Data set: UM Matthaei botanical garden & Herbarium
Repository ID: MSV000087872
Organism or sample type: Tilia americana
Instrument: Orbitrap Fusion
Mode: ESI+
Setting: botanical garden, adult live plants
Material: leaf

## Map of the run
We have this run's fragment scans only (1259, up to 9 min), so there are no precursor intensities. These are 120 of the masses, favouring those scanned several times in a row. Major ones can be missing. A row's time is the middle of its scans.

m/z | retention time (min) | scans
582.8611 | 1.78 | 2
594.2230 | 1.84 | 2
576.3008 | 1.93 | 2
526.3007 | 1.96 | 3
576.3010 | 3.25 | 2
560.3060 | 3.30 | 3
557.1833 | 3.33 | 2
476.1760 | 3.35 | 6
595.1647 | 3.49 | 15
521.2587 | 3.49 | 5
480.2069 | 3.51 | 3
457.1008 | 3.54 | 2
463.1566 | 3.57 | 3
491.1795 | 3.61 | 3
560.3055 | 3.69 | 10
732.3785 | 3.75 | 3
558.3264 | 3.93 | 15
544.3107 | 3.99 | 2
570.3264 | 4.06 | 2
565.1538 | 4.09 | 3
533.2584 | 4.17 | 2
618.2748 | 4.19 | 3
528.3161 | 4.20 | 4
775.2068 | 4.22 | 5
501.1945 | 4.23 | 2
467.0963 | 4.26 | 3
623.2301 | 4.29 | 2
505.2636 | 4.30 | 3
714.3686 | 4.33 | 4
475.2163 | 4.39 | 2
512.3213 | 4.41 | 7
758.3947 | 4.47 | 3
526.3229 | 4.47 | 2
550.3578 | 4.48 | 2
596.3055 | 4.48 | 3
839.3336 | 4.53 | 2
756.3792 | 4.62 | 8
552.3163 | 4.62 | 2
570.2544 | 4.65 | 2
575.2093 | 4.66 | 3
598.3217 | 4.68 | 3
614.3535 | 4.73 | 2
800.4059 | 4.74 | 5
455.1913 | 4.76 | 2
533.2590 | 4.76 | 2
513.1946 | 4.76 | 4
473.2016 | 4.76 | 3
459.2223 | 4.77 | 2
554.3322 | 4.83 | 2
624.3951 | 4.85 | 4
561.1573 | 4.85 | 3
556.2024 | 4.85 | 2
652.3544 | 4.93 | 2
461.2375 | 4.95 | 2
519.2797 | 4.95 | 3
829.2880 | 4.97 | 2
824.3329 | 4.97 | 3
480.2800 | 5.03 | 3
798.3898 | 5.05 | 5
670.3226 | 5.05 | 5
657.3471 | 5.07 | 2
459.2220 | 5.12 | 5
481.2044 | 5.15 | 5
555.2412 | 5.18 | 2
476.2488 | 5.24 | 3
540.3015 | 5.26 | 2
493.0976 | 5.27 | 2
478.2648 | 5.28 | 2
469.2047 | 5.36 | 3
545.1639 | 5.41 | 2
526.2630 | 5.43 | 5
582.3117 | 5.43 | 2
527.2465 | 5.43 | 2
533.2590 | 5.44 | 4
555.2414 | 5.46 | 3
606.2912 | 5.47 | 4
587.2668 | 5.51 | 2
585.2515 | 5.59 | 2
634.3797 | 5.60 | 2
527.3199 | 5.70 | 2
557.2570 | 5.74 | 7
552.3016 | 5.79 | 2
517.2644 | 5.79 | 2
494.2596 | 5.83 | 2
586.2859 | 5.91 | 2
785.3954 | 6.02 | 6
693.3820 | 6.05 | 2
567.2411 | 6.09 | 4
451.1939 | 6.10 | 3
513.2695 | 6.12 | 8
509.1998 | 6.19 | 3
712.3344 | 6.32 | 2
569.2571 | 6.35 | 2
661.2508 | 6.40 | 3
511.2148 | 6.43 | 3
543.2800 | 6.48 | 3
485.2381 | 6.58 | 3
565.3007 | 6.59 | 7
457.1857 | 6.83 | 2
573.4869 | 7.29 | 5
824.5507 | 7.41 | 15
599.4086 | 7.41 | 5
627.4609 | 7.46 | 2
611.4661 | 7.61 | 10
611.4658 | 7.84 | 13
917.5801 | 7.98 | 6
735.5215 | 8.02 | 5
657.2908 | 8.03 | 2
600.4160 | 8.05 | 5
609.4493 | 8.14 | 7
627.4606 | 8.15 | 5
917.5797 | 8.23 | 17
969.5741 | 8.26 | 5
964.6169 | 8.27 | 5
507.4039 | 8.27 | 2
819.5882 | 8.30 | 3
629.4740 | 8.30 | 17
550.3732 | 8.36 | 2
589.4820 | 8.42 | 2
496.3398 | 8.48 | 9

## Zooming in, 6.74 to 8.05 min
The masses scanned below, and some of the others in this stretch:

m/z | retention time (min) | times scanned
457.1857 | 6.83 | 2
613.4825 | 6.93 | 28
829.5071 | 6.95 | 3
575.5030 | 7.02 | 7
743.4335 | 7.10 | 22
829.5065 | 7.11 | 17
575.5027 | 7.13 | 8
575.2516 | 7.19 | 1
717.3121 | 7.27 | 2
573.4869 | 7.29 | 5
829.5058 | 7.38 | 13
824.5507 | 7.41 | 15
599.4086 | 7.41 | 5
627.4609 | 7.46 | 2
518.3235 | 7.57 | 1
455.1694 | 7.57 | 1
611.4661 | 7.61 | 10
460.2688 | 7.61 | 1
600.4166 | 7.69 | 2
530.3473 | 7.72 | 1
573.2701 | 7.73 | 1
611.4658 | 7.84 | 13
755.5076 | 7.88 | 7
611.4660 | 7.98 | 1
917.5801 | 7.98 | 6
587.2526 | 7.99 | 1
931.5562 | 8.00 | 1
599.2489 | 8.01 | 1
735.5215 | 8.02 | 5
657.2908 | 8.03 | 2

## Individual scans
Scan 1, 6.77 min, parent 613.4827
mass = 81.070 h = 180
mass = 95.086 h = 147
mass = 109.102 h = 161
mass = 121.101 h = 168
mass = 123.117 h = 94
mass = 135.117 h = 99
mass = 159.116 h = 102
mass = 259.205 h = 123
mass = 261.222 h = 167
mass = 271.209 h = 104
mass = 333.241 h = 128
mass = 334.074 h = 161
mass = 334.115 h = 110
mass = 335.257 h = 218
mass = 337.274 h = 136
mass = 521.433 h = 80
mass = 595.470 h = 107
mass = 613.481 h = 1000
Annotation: Assigned ions: 335.257 C21H35O3+, 261.222 C18H29O+, 121.101 C9H13+, 109.102 C8H13+, 95.086 C7H11+, 81.070 C6H9+. C39H65O5+; most likely C39H64O5 as [M+H]+. No structure assigned. Likely class: Glycerolipids.

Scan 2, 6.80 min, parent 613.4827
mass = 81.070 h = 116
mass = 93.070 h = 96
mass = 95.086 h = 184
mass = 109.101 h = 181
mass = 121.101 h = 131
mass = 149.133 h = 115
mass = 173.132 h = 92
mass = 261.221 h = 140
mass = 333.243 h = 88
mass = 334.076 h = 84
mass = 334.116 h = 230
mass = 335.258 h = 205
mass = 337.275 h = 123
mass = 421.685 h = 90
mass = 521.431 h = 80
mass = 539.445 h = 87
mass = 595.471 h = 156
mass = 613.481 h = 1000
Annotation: Fragments: 335.258 C21H35O3+, 109.101 C8H13+, 95.086 C7H11+. Ion formula C39H65O5+; adduct and structure open. Likely class: Glycerolipids.

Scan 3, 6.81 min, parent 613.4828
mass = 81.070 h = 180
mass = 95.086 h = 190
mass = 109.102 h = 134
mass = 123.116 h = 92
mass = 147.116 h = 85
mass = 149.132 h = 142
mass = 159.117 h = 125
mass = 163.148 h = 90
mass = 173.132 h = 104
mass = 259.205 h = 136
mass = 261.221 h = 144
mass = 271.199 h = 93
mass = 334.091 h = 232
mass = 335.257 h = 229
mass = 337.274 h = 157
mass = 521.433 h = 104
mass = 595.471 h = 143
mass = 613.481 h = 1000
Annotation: Fragment formulas: 335.257 C21H35O3+, 95.086 C7H11+, 81.070 C6H9+. Ion formula C39H65O5+; adduct and structure open. Likely class: Glycerolipids.

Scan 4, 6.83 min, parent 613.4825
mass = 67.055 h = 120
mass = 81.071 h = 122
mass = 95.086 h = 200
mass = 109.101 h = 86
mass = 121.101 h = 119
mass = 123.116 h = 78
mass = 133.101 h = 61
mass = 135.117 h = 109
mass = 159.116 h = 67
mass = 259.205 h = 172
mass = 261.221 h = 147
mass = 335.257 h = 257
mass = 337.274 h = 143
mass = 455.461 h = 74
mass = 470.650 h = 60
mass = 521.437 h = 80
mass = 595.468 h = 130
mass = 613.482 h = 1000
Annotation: Fragment formulas: 335.257 C21H35O3+, 95.086 C7H11+. Best ion formula, uncertain: C39H65O5+.

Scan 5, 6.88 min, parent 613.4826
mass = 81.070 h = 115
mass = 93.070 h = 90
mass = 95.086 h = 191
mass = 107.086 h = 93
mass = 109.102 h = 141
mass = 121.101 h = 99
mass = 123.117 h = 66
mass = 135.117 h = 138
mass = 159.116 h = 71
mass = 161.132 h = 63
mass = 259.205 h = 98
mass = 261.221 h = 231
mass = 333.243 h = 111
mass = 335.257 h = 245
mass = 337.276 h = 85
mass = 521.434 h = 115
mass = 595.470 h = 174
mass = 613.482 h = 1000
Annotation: Assigned ions: 595.470 C39H63O4+, 335.257 C21H35O3+, 261.221 C18H29O+, 135.117 C10H15+, 109.102 C8H13+, 95.086 C7H11+. Best ion formula, uncertain: C39H65O5+.

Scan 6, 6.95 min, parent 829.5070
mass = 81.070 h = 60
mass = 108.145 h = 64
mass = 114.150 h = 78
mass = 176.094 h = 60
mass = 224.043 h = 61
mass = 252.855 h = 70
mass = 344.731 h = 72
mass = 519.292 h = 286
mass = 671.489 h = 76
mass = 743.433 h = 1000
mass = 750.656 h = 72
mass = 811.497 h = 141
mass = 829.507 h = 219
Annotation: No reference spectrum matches. No confident formula. Neutral losses: H2O to 811.497. By mass alone: 81.070 C6H9+.

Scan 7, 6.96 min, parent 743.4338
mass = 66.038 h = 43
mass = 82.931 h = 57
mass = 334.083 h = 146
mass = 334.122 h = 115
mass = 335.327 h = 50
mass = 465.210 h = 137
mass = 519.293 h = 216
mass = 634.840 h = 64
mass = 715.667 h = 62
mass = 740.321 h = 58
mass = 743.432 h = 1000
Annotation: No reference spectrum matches. Formula candidates: C40H64NaO11+, score 0.30.

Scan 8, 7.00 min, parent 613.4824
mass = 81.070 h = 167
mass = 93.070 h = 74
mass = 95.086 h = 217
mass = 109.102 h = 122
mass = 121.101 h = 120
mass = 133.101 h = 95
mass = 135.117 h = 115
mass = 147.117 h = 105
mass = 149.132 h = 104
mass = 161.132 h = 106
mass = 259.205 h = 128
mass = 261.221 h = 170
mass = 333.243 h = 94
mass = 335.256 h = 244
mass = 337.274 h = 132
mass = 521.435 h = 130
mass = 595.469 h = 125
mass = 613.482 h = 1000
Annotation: Fragment formulas: 521.435 C36H57O2+, 337.274 C21H37O3+, 261.221 C18H29O+, 259.205 C18H27O+, 95.086 C7H11+, 81.070 C6H9+. Ion formula C39H65O5+; adduct and structure open. Likely class: Glycerolipids.

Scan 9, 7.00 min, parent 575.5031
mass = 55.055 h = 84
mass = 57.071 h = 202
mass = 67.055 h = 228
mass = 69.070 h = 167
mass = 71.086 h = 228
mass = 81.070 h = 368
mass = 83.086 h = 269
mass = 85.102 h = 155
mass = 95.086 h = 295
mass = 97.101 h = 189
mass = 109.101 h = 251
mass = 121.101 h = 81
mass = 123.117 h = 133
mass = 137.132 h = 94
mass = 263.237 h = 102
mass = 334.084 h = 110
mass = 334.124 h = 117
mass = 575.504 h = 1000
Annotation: Fragment formulas: 95.086 C7H11+, 81.070 C6H9+. C37H67O4+; most likely C37H68O5 as [M+H-H2O]+. No structure assigned.

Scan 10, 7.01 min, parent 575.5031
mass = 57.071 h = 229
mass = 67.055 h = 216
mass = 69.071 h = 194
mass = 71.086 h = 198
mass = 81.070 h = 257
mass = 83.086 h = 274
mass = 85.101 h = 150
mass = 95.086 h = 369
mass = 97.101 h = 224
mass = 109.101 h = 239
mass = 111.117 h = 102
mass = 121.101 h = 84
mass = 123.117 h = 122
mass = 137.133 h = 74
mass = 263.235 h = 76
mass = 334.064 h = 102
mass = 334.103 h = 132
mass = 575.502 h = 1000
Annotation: Assigned ions: 95.086 C7H11+, 83.086 C6H11+. C37H67O4+; most likely C37H68O5 as [M+H-H2O]+. No structure assigned.

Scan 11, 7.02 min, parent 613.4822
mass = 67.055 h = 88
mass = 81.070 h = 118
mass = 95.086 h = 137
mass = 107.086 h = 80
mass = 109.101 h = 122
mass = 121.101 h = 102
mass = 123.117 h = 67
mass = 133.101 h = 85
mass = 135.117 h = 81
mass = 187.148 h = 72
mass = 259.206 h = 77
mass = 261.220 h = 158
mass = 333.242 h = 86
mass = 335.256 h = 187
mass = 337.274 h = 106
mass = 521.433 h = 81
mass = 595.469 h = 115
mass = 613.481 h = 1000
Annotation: Assigned ions: 595.469 C39H63O4+, 337.274 C21H37O3+, 121.101 C9H13+, 109.101 C8H13+, 95.086 C7H11+, 81.070 C6H9+. Ion formula C39H65O5+; adduct and structure open. Likely class: Glycerolipids.

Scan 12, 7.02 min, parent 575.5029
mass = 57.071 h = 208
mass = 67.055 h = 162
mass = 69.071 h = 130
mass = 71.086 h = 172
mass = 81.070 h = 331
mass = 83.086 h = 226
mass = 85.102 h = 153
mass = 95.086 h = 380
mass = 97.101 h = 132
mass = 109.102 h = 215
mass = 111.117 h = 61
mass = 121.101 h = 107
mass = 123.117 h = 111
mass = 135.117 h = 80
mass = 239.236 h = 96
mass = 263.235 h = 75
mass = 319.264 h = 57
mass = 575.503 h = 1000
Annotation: Assigned ions: 109.102 C8H13+, 95.086 C7H11+, 83.086 C6H11+, 81.070 C6H9+, 71.086 C5H11+, 57.071 C4H9+. C37H67O4+; most likely C37H68O5 as [M+H-H2O]+. No structure assigned.

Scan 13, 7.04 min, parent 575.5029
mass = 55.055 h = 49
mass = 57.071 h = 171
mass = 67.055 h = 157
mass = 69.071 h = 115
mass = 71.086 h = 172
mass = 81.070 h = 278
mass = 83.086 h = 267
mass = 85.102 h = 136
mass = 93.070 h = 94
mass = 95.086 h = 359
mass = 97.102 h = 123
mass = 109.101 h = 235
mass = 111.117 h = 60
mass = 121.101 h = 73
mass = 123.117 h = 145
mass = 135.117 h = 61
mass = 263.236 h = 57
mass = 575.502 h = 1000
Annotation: Fragment formulas: 109.101 C8H13+, 95.086 C7H11+, 83.086 C6H11+, 81.070 C6H9+. C37H67O4+; most likely C37H68O5 as [M+H-H2O]+. No structure assigned.

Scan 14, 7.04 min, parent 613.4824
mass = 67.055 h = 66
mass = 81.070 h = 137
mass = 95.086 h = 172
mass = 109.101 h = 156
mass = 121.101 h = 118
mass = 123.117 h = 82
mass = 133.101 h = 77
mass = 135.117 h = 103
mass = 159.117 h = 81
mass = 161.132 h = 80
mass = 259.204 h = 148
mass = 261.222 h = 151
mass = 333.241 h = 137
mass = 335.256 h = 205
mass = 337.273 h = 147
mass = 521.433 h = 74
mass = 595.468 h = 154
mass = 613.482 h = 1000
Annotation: Peaks explained: 337.273 C21H37O3+, 261.222 C18H29O+, 259.204 C18H27O+, 109.101 C8H13+, 95.086 C7H11+, 81.070 C6H9+. Ion formula C39H65O5+; adduct and structure open. Likely class: Glycerolipids.

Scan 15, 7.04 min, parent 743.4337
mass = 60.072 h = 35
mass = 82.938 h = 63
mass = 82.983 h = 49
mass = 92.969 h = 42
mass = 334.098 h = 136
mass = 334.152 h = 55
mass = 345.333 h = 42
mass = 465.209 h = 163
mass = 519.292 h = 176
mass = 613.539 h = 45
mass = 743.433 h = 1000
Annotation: Best ion formula, uncertain: C40H64NaO11+. A better scan would help confirm this.

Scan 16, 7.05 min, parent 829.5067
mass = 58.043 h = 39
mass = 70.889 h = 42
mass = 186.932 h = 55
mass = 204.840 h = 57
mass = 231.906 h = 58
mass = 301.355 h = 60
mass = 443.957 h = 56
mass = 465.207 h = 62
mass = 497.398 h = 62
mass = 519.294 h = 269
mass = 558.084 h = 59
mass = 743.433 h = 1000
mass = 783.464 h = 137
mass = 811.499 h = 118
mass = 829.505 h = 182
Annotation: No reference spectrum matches. No confident formula. Neutral losses: H2O to 811.499, C2H6O to 783.464.

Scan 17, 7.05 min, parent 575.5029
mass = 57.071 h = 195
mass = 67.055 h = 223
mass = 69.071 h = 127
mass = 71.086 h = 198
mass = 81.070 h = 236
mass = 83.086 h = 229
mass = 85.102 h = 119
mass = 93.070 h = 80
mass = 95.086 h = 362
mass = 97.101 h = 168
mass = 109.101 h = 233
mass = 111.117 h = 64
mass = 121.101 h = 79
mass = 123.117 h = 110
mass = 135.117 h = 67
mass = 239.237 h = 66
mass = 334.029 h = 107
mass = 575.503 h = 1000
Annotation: C37H67O4+; most likely C37H68O5 as [M+H-H2O]+. No structure assigned.

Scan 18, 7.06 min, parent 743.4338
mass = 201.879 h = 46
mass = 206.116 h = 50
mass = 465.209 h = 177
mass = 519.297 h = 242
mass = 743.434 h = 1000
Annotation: Best ion formula, uncertain: C40H64NaO11+. A better scan would help confirm this.

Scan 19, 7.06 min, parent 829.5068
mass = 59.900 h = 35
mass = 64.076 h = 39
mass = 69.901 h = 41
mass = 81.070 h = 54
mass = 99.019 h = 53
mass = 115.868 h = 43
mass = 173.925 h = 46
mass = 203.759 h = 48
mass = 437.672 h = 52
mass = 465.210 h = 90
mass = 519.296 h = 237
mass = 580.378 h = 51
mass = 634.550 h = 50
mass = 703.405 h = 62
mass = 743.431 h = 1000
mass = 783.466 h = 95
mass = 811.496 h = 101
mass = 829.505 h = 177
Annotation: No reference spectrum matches. No confident formula. Neutral losses: H2O to 811.496. By mass alone: 99.019 C3H3N2O2+, 81.070 C6H9+.

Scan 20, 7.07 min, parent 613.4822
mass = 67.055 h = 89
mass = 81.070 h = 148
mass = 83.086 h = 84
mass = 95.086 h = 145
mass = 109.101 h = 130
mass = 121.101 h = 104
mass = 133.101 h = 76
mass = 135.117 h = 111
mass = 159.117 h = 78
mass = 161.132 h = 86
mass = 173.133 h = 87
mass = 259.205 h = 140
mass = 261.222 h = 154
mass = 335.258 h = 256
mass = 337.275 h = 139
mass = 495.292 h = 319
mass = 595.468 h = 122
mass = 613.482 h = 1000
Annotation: Ion formula C39H65O5+; adduct and structure open. Likely class: Glycerolipids.

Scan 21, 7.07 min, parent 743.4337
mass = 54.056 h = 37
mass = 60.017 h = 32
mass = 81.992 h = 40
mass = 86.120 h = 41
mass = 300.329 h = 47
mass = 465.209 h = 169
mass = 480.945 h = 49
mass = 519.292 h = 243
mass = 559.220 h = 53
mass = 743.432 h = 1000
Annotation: Assigned product ions: 519.292 C27H44NaO8+, 465.209 C22H34NaO9+. Best ion formula, uncertain: C40H64NaO11+.
Candidates for C40H64O11 [M+Na]+, with the chance of each: 27% cumingianoside E, CC(=O)OCC1OC(OC2CC3C(C)(C)C(OC(C)=O)CCC3(C)C3CCC45CC4(CCC5C(C)CC(O)C4OC4(C)C)C23C)C(O)C(O)C1O | 5% cumingianoside D, C=C(C)C(O)C(O)CC(C)C1CCC23CC12CCC1C2(C)CCC(OC(C)=O)C(C)(C)C2CC(OC2OC(COC(C)=O)C(O)C(O)C2O)C13C | 68% something else

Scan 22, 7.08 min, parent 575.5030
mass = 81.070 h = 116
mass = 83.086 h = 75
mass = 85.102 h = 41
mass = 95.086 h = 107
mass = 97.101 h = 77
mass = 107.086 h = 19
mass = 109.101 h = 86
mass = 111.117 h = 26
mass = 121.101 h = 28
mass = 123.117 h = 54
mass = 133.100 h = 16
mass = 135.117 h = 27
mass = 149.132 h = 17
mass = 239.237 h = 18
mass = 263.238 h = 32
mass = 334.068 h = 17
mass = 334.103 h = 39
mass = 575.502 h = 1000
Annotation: Assigned ions: 109.101 C8H13+, 95.086 C7H11+, 81.070 C6H9+. C37H67O4+; most likely C37H68O5 as [M+H-H2O]+. No structure assigned. Likely class: Glycerolipids.

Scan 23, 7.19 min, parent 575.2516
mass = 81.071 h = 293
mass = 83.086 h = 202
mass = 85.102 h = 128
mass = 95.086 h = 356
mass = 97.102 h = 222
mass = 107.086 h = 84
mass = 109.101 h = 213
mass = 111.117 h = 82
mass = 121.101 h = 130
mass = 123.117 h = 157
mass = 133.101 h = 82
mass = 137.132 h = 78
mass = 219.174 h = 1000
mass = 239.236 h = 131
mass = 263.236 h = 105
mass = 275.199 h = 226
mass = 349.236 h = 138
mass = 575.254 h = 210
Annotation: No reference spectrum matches. Formula candidates: C30H39O11+, score 0.16. By mass alone: 109.101 C8H13+, 97.102 C7H13+, 95.086 C7H11+, 83.086 C6H11+, 81.071 C6H9+.

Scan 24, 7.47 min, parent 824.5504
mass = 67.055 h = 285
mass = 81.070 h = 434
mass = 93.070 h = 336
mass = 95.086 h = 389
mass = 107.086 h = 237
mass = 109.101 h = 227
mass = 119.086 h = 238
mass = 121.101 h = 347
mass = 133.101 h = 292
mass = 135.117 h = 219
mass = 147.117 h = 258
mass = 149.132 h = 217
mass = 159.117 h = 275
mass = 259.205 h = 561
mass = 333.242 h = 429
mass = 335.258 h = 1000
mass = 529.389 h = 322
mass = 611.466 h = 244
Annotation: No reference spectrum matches. No confident formula. By mass alone: 133.101 C10H13+, 121.101 C9H13+, 95.086 C7H11+, 93.070 C7H9+, 81.070 C6H9+.

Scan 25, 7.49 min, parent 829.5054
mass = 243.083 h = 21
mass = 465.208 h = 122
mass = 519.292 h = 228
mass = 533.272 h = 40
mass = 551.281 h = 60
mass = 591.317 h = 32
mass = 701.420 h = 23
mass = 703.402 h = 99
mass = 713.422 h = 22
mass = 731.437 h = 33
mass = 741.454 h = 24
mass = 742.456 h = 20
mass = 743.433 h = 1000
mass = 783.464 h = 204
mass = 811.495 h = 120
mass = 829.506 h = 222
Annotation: Best ion formula, uncertain: C42H73N2O14+. This ion alone may not settle the call.

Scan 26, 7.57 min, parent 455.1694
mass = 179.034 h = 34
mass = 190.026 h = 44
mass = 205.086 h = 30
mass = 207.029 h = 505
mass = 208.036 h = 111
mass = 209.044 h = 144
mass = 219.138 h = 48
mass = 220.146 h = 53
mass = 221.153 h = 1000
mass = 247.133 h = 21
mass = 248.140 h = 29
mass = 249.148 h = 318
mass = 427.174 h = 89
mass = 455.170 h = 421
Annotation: Best ion formula, uncertain: C25H27O8+. This ion alone may not settle the call.

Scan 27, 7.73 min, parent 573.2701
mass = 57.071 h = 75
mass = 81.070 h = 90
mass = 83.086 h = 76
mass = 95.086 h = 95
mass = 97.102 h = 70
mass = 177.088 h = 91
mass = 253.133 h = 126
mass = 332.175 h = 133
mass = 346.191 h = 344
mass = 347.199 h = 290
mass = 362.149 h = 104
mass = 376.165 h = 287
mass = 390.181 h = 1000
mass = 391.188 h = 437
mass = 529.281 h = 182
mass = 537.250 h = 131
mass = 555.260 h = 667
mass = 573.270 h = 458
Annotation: C32H37N4O6+; most likely C32H36N4O6 as [M+H]+. No structure assigned.

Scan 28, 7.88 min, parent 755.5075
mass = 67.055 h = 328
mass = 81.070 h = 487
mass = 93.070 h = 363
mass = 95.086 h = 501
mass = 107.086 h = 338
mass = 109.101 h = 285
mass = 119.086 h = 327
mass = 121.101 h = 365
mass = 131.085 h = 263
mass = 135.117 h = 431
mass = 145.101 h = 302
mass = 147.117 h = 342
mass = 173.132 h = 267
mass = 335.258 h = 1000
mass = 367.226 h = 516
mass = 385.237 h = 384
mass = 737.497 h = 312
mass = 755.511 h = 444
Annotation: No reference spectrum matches. Formula candidates: C45H71O9+, score 0.61; C40H71N2O11+, score 0.09. The first would be C45H70O9 as [M+H]+. Neutral losses: H2O to 737.497. By mass alone: 135.117 C10H15+, 121.101 C9H13+, 95.086 C7H11+, 93.070 C7H9+, 81.070 C6H9+.

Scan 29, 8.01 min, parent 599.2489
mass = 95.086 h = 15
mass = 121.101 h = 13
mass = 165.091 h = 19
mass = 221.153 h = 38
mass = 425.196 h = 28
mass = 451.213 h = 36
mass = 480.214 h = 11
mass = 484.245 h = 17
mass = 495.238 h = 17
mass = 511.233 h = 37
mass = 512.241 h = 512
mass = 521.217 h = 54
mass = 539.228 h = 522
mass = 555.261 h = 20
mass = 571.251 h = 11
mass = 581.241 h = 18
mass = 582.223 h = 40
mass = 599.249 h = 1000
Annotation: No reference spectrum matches. Formula candidates: C32H39O11+, score 0.72; C33H35N4O7+, score 0.25. The first would be C32H38O11 as [M+H]+. Assuming C32H39O11+: fragment formulas: 539.228 C30H35O9+, 521.217 C30H33O8+, 221.153 C14H21O2+. Neutral losses: C2H4O2 to 539.228.

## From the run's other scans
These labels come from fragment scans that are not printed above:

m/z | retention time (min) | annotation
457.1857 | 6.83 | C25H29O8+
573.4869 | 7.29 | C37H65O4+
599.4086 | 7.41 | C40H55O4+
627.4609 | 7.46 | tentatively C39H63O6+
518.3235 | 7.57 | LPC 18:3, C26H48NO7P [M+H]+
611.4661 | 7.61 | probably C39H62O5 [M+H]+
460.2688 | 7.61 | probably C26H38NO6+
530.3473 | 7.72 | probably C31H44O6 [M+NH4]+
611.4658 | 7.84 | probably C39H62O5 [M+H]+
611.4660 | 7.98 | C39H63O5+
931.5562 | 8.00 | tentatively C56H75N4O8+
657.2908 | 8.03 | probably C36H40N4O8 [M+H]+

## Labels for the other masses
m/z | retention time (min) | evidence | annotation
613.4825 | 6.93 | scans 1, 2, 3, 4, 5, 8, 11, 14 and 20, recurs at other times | probably C39H64O5 [M+H]+ (perhaps background, or a peak's tail)
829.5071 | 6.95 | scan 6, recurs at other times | not assigned (perhaps background, or a peak's tail)
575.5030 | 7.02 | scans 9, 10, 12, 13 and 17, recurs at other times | probably C37H68O5 [M+H-H2O]+ (perhaps background, or a peak's tail)
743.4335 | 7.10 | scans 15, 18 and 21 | tentatively C40H64NaO11+
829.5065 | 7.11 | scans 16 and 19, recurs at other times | not assigned (perhaps background, or a peak's tail)
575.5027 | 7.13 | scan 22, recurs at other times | probably C37H68O5 [M+H-H2O]+ (perhaps background, or a peak's tail)
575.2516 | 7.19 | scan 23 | not assigned
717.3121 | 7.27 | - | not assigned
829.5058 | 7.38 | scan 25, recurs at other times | tentatively C42H73N2O14+ (perhaps background, or a peak's tail)
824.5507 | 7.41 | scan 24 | not assigned
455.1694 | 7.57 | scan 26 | tentatively C25H27O8+
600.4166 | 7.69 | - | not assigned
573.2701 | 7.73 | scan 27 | probably C32H36N4O6 [M+H]+
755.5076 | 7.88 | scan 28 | not assigned
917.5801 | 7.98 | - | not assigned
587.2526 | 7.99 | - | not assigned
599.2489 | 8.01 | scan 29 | not assigned
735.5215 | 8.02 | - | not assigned